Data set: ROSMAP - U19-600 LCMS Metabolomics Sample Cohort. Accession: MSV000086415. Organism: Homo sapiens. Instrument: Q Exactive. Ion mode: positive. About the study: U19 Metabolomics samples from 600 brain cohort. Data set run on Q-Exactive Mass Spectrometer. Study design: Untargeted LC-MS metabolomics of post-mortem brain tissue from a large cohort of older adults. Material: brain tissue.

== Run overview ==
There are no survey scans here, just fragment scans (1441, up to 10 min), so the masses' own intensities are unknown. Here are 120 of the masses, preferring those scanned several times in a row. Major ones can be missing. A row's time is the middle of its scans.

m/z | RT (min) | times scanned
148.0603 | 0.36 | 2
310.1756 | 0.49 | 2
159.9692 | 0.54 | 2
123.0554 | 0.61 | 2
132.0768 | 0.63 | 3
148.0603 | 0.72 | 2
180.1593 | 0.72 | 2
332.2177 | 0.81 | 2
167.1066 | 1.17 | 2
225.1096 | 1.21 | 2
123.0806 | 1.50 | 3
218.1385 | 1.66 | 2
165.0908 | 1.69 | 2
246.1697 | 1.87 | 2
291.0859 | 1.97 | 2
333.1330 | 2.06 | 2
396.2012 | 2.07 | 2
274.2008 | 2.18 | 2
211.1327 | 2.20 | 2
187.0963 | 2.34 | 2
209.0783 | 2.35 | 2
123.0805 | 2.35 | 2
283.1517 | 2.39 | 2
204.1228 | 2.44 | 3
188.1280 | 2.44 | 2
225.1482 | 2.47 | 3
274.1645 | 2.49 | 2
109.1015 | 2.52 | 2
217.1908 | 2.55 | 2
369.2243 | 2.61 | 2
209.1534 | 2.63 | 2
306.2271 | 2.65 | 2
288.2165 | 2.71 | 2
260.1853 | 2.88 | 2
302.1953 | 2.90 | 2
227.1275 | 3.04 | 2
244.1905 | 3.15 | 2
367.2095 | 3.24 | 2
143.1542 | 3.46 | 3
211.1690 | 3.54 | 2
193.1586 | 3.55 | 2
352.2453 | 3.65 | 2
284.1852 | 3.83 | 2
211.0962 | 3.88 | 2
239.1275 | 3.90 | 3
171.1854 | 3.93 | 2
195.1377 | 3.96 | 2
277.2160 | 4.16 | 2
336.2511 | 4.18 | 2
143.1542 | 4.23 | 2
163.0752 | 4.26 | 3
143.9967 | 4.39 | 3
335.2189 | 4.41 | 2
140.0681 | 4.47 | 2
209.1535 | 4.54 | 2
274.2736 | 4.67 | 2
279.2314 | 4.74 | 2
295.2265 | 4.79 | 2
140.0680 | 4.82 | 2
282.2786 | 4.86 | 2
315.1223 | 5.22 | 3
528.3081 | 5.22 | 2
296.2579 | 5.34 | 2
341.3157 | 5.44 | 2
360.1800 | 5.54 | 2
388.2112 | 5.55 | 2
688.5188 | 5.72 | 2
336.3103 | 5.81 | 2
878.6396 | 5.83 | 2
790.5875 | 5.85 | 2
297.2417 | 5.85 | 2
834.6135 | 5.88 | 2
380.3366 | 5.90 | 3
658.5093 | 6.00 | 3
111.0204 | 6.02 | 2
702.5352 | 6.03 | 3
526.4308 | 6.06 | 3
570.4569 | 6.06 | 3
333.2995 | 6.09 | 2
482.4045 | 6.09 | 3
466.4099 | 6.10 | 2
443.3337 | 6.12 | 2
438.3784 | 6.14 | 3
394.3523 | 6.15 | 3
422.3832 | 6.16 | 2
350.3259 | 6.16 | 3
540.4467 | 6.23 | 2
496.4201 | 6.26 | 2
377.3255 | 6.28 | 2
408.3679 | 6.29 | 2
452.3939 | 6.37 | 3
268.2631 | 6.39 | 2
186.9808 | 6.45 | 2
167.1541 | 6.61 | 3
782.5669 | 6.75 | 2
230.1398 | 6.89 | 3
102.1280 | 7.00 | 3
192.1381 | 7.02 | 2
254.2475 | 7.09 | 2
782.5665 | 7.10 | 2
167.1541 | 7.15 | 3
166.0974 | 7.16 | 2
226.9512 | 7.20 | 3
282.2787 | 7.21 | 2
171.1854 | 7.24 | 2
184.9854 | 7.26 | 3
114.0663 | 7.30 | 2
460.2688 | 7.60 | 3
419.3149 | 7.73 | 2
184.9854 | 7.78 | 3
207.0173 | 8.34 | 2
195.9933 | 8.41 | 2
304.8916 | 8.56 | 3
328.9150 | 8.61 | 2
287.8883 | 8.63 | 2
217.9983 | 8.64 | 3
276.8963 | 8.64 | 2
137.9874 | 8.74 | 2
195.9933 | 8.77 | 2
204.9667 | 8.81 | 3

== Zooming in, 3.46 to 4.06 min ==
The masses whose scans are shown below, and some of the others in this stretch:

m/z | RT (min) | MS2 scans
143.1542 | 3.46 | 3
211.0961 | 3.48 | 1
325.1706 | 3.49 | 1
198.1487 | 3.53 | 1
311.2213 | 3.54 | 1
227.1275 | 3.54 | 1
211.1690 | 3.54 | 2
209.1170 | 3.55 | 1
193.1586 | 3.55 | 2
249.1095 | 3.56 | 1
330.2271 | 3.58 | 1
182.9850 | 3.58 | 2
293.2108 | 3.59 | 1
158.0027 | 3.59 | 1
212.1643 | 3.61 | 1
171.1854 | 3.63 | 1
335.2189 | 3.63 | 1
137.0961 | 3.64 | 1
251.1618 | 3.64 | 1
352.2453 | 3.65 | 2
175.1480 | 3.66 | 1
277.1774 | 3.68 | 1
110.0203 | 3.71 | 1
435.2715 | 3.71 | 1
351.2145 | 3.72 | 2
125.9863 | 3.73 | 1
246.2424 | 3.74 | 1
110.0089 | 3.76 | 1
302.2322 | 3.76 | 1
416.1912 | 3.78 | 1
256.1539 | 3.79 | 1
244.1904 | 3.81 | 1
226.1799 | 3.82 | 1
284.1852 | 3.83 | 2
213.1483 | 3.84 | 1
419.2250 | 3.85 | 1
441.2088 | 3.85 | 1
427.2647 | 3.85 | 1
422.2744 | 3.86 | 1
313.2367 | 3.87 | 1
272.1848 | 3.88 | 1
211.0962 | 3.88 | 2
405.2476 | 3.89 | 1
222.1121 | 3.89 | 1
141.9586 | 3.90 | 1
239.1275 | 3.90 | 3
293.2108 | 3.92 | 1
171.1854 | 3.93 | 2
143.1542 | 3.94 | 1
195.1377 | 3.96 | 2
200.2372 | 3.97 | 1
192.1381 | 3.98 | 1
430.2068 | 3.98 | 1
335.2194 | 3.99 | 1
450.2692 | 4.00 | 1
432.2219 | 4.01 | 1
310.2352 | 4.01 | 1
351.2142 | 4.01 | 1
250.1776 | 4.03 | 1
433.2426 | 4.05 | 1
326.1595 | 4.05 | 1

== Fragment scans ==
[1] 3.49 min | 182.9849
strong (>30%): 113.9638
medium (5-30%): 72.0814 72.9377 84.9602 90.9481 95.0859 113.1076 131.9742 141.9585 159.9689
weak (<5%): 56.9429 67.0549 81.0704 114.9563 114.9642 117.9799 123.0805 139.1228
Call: Reads as inorganic or metal-containing ion. (p = 0.80)

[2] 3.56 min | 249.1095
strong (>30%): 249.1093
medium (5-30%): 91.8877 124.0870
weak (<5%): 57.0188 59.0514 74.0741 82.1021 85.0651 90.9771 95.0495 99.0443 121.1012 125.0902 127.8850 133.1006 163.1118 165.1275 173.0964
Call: Tentative composition C12H18NaO4+. This scan alone may not settle the call.

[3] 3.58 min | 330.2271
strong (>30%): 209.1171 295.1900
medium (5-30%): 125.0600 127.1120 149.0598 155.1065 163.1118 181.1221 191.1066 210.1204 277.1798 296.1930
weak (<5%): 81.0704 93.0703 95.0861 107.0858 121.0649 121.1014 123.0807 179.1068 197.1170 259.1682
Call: C17H32NO5+; most likely C17H28O5 as [M+NH4]+. No structure assigned. Much of the strong signal is not assigned to this ion.

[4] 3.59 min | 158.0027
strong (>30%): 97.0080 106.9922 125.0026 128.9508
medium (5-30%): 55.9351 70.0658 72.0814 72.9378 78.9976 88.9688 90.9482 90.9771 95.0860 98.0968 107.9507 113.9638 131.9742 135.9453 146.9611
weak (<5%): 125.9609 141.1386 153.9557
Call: No confident formula. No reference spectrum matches.

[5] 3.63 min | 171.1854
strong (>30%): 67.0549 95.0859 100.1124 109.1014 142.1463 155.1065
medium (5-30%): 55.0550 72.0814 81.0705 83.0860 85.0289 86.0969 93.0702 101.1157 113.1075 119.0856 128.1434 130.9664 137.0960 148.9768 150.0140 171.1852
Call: C10H23N2+; most likely C10H22N2 as [M+H]+. No structure assigned. Much of the strong signal is not assigned to this ion.

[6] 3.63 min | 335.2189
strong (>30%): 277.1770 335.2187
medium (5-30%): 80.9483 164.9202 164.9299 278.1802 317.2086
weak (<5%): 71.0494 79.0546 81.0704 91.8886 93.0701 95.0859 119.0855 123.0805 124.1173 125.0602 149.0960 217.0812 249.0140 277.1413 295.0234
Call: C18H32NaO4+; most likely C18H32O4 as [M+Na]+. No structure assigned. (p = 0.82).
Fragment ions:
71.0494: C4H7O+
81.0704: C6H9+
93.0701: C7H9+
95.0859: C7H11+
119.0855: C9H11+
125.0602: C7H9O2+
149.0960: C10H13O+
277.1413: C14H22NaO4+ (loss of C4H10)
277.1770: C15H26NaO3+ (loss of C3H6O)
317.2086: C18H30NaO3+ (loss of H2O)
335.2187: C18H32NaO4+ precursor

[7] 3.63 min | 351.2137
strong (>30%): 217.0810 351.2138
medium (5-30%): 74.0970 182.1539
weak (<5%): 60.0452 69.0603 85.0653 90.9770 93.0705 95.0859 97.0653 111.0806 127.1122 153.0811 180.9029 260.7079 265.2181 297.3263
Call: Composition C18H32NaO5+; not identified further. This ion alone may not settle the call.

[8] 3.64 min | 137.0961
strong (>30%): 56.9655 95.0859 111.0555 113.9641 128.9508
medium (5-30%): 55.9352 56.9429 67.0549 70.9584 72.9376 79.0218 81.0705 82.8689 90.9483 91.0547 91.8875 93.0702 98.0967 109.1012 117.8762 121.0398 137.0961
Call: C9H13O+; most likely C9H12O as [M+H]+. No structure assigned. Much of the strong signal is not assigned to this ion.

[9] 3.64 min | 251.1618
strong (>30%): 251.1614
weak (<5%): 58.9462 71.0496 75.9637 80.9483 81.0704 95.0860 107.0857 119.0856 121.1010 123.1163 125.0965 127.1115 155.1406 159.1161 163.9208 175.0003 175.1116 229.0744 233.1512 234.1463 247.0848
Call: Tentative composition C13H24NaO3+. This scan alone may not settle the call.

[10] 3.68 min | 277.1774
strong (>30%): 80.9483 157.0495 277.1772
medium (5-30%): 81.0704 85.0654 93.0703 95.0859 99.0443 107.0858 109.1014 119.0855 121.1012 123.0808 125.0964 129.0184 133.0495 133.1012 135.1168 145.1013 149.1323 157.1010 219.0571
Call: Small ions: 149.1323 C11H17+, 135.1168 C10H15+, 133.0495 C5H9O4+, 125.0964 C8H13O+, 123.0808 C8H11O+, 121.1012 C9H13+, 109.1014 C8H13+, 107.0858 C8H11+, 99.0443 C5H7O2+, 95.0859 C7H11+, 93.0703 C7H9+. No confident formula. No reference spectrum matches.

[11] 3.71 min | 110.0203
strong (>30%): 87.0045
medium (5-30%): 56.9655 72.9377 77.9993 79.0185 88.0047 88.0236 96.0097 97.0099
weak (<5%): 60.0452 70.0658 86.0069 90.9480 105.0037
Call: Reads as inorganic or metal-containing ion. This scan alone may not settle the call. (p = 0.89)

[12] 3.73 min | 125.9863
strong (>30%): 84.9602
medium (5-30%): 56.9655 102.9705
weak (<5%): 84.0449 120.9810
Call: Reads as calcium adduct ion (CaC3H4NO2+). (p = 0.65)

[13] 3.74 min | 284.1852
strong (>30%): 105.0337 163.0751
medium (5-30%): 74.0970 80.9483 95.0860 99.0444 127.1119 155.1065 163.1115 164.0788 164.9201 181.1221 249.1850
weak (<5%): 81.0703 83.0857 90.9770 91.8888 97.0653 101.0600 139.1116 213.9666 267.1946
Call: C15H26NO4+; most likely C15H22O4 as [M+NH4]+. No structure assigned. Much of the strong signal is not assigned to this ion.

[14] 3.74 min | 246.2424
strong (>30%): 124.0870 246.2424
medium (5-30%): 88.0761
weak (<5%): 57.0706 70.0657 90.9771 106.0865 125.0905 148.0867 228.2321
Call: Composition C14H32NO2+; not identified further.

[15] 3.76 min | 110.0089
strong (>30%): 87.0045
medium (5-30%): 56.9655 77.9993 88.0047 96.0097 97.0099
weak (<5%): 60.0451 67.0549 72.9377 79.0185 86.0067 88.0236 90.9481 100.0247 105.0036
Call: Reads as magnesium adduct ion (MgC3H4NO2+). (p = 0.94)

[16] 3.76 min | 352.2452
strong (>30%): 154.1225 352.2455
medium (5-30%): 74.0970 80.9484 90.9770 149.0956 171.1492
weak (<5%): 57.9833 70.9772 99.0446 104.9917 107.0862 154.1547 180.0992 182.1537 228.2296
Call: Tentative composition C18H35NNaO4+. This ion alone may not settle the call.

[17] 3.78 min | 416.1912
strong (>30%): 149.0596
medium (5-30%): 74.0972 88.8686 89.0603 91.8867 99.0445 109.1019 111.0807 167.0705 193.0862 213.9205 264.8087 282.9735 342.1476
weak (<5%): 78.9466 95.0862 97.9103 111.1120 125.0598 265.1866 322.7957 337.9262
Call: Tentative composition C19H30NO9+. (p = 0.55).
Fragment ions:
74.0972: C4H12N+
89.0603: C4H9O2+
95.0862: C7H11+
99.0445: C5H7O2+
109.1019: C8H13+
111.0807: C7H11O+
125.0598: C7H9O2+
149.0596: C9H9O2+
167.0705: C9H11O3+
193.0862: C11H13O3+

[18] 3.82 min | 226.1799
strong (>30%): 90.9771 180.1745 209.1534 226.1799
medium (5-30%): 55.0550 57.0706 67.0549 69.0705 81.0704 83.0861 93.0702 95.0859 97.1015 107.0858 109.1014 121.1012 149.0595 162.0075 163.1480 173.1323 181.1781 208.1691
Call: Tentative composition C13H24NO2+. (p = 0.88).
Fragment ions:
55.0550: C4H7+ (loss of C9H17NO2)
57.0706: C4H9+ (loss of C9H15NO2)
67.0549: C5H7+ (loss of C8H17NO2)
69.0705: C5H9+ (loss of C8H15NO2)
81.0704: C6H9+ (loss of C7H15NO2)
83.0861: C6H11+ (loss of C7H13NO2)
93.0702: C7H9+ (loss of C6H15NO2)
95.0859: C7H11+ (loss of C6H13NO2)
97.1015: C7H13+ (loss of C6H11NO2)
107.0858: C8H11+ (loss of C5H13NO2)
109.1014: C8H13+ (loss of C5H11NO2)
121.1012: C9H13+ (loss of C4H11NO2)
163.1480: C12H19+ (loss of CH5NO2)
173.1323: C13H17+ (loss of 2 H2O + NH3)
180.1745: C12H22N+ (loss of CH2O2)
208.1691: C13H22NO+ (loss of H2O)
209.1534: C13H21O2+ (loss of NH3)
226.1799: C13H24NO2+ precursor

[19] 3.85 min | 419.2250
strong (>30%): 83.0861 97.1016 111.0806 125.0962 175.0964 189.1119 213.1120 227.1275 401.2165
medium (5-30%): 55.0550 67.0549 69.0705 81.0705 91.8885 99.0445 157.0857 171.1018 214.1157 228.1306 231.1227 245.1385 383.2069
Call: Small ions: 171.1018 C9H15O3+, 157.0857 C8H13O3+, 125.0962 C8H13O+, 111.0806 C7H11O+, 99.0445 C5H7O2+, 97.1016 C7H13+. No confident formula. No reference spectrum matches.

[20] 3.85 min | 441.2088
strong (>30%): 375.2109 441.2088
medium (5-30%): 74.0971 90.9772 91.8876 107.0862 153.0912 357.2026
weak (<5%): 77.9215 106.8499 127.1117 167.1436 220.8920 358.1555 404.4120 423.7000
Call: Composition C20H34NaO9+; not identified further. This ion alone may not settle the call.

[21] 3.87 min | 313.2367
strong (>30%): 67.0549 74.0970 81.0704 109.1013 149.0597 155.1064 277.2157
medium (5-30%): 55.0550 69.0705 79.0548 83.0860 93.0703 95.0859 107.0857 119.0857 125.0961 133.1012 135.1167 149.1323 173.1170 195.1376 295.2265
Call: C18H33O4+; most likely C18H32O4 as [M+H]+. No structure assigned. (p = 0.80).
Fragment ions:
55.0550: C4H7+
67.0549: C5H7+
69.0705: C5H9+
79.0548: C6H7+
81.0704: C6H9+
83.0860: C6H11+
93.0703: C7H9+
95.0859: C7H11+
107.0857: C8H11+
109.1013: C8H13+
119.0857: C9H11+
125.0961: C8H13O+ (loss of C10H20O3)
133.1012: C10H13+
135.1167: C10H15+ (loss of C8H18O4)
149.0597: C9H9O2+
149.1323: C11H17+ (loss of C7H16O4)
155.1064: C9H15O2+ (loss of C9H18O2)
173.1170: C9H17O3+ (loss of C9H16O)
195.1376: C12H19O2+ (loss of C6H14O2)
277.2157: C18H29O2+ (loss of 2 H2O)
295.2265: C18H31O3+ (loss of H2O)

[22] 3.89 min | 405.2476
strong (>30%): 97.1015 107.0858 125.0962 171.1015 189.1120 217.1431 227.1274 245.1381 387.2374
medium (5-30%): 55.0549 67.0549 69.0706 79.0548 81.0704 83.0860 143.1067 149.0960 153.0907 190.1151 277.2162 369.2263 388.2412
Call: Tentative composition C20H37O8+.
Fragment ions:
55.0549: C4H7+
67.0549: C5H7+
69.0706: C5H9+
79.0548: C6H7+
81.0704: C6H9+
83.0860: C6H11+
97.1015: C7H13+
107.0858: C8H11+
125.0962: C8H13O+
143.1067: C8H15O2+
149.0960: C10H13O+
153.0907: C9H13O2+
171.1015: C9H15O3+
189.1120: C9H17O4+
217.1431: C11H21O4+ (loss of C9H16O4)
227.1274: C12H19O4+ (loss of C8H18O4)
245.1381: C12H21O5+ (loss of C8H16O3)
277.2162: C18H29O2+
387.2374: C20H35O7+ (loss of H2O)

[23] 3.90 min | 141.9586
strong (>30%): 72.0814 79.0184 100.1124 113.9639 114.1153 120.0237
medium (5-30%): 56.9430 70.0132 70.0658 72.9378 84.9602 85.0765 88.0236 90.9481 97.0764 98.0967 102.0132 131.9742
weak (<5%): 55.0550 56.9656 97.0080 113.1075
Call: Reads as iron adduct ion (FeC3H4NO2+). This scan alone may not settle the call. (p = 0.95)

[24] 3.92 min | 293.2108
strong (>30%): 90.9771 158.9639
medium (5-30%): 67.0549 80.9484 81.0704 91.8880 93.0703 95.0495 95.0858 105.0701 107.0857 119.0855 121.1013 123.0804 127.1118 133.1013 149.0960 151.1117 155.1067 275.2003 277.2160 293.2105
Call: Composition C18H29O3+; not identified further. (p = 0.99).
Fragment ions:
67.0549: C5H7+
81.0704: C6H9+
93.0703: C7H9+
95.0495: C6H7O+ (loss of C12H22O2)
95.0858: C7H11+ (loss of C11H18O3)
105.0701: C8H9+ (loss of C10H20O3)
107.0857: C8H11+ (loss of C10H18O3)
119.0855: C9H11+ (loss of C9H18O3)
121.1013: C9H13+ (loss of C9H16O3)
123.0804: C8H11O+ (loss of C10H18O2)
127.1118: C8H15O+ (loss of C10H14O2)
133.1013: C10H13+ (loss of C8H16O3)
149.0960: C10H13O+ (loss of C8H16O2)
151.1117: C10H15O+ (loss of C8H14O2)
155.1067: C9H15O2+ (loss of C9H14O)
275.2003: C18H27O2+ (loss of H2O)
293.2105: C18H29O3+ precursor

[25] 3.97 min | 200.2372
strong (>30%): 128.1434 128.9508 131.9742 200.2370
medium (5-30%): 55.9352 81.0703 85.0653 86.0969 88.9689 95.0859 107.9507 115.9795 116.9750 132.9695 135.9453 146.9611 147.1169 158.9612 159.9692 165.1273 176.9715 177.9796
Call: Tentative composition C13H30N+. Much of the strong signal is not assigned to this ion.

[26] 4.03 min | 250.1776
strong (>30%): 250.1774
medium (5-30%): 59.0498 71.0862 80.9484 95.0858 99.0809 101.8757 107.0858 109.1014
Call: Tentatively 13-aminotridec-8-enoic acid, NCCCCC=CCCCCCCC(=O)O or a related isomer (C13H25NO2, [M+Na]+). This ion alone may not settle the call. (p = 0.62).
Fragment ions:
59.0498: C3H7O+ (loss of C10H18NNaO)
71.0862: C5H11+ (loss of C8H14NNaO2)
95.0858: C7H11+ (loss of C6H14NNaO2)
99.0809: C6H11O+ (loss of C7H14NNaO)
107.0858: C8H11+
109.1014: C8H13+ (loss of C5H12NNaO2)
250.1774: C13H25NNaO2+ precursor

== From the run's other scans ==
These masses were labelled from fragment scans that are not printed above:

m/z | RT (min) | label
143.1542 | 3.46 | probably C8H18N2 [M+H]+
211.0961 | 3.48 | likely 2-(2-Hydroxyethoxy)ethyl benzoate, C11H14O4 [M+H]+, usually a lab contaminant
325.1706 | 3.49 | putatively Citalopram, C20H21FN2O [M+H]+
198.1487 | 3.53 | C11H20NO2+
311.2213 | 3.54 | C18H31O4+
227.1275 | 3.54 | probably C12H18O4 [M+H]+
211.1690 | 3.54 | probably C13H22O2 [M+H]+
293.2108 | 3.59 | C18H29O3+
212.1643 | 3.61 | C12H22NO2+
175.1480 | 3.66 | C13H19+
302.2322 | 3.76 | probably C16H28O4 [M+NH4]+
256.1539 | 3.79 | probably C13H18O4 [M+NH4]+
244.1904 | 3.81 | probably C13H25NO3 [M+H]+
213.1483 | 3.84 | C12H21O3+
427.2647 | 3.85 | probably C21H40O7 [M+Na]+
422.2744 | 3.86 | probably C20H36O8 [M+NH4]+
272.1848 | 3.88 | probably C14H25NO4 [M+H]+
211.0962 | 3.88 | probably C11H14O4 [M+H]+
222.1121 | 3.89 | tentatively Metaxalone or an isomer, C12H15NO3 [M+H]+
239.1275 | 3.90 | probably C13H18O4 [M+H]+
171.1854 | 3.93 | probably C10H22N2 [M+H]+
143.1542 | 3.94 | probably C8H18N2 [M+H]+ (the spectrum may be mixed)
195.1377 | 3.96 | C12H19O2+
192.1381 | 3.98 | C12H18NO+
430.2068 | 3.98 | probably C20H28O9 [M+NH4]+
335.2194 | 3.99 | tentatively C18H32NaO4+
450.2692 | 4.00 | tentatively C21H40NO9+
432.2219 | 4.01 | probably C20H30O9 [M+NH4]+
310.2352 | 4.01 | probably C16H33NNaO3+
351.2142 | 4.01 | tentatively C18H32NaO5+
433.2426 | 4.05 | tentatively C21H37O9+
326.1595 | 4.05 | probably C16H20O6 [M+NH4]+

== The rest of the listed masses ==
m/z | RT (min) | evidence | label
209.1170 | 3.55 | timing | probably [M+H-H2O]+ of the molecule that gives 227.1275 (C12H18O4)
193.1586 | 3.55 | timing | probably [M+H-H2O]+ of the molecule that gives 211.1690 (C13H22O2)
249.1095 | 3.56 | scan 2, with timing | probably [M+Na]+ of the molecule that gives 227.1275 (C12H18O4)
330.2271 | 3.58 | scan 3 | probably C17H28O5 [M+NH4]+ (the spectrum may be mixed)
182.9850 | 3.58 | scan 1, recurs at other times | probably an inorganic or metal-containing ion (perhaps background, or a peak's tail)
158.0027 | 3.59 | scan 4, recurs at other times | no label (perhaps background, or a peak's tail)
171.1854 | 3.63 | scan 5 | probably C10H22N2 [M+H]+ (the spectrum may be mixed)
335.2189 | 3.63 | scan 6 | probably C18H32O4 [M+Na]+
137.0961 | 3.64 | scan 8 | probably C9H12O [M+H]+ (the spectrum may be mixed)
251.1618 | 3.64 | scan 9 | tentatively C13H24NaO3+
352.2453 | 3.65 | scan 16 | tentatively C18H35NNaO4+
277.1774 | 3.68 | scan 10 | no label
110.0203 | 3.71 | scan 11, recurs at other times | probably an inorganic or metal-containing ion (perhaps background, or a peak's tail)
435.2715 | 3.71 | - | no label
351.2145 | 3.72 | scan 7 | probably C18H32NaO5+
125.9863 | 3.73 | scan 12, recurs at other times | probably a calcium adduct ion (perhaps background, or a peak's tail)
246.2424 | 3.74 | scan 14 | probably C14H32NO2+
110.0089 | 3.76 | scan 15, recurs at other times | probably a magnesium adduct ion (perhaps background, or a peak's tail)
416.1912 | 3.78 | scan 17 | tentatively C19H30NO9+
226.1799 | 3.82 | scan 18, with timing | probably [M+H-H2O]+ of the molecule that gives 244.1904 (C13H25NO3)
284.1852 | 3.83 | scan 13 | probably C15H22O4 [M+NH4]+ (the spectrum may be mixed)
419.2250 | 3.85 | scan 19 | no label
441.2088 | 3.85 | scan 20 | probably C20H34NaO9+
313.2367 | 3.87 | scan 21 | probably C18H32O4 [M+H]+
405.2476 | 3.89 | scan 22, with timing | probably [M+H]+ of the molecule that gives 422.2744 (C20H36O8)
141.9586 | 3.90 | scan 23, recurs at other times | probably an iron adduct ion (perhaps background, or a peak's tail)
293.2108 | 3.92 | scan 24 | C18H29O3+
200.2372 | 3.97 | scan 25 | tentatively C13H30N+ (the spectrum may be mixed)
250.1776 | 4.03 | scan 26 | tentatively 13-aminotridec-8-enoic acid or an isomer, C13H25NO2 [M+Na]+

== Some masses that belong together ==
- At 3.54 min, 3 masses probably come from one molecule, C12H18O4: 227.1275 [M+H]+, 249.1095 [M+Na]+ and 209.1170 [M+H-H2O]+.
- At 3.54 min, 2 masses probably come from one molecule, C13H22O2: 211.1690 [M+H]+ and 193.1586 [M+H-H2O]+.
- At 3.81 min, 2 masses probably come from one molecule, C13H25NO3: 244.1904 [M+H]+ and 226.1799 [M+H-H2O]+.
- At 3.86 min, 2 masses probably come from one molecule, C20H36O8: 422.2744 [M+NH4]+ and 405.2476 [M+H]+.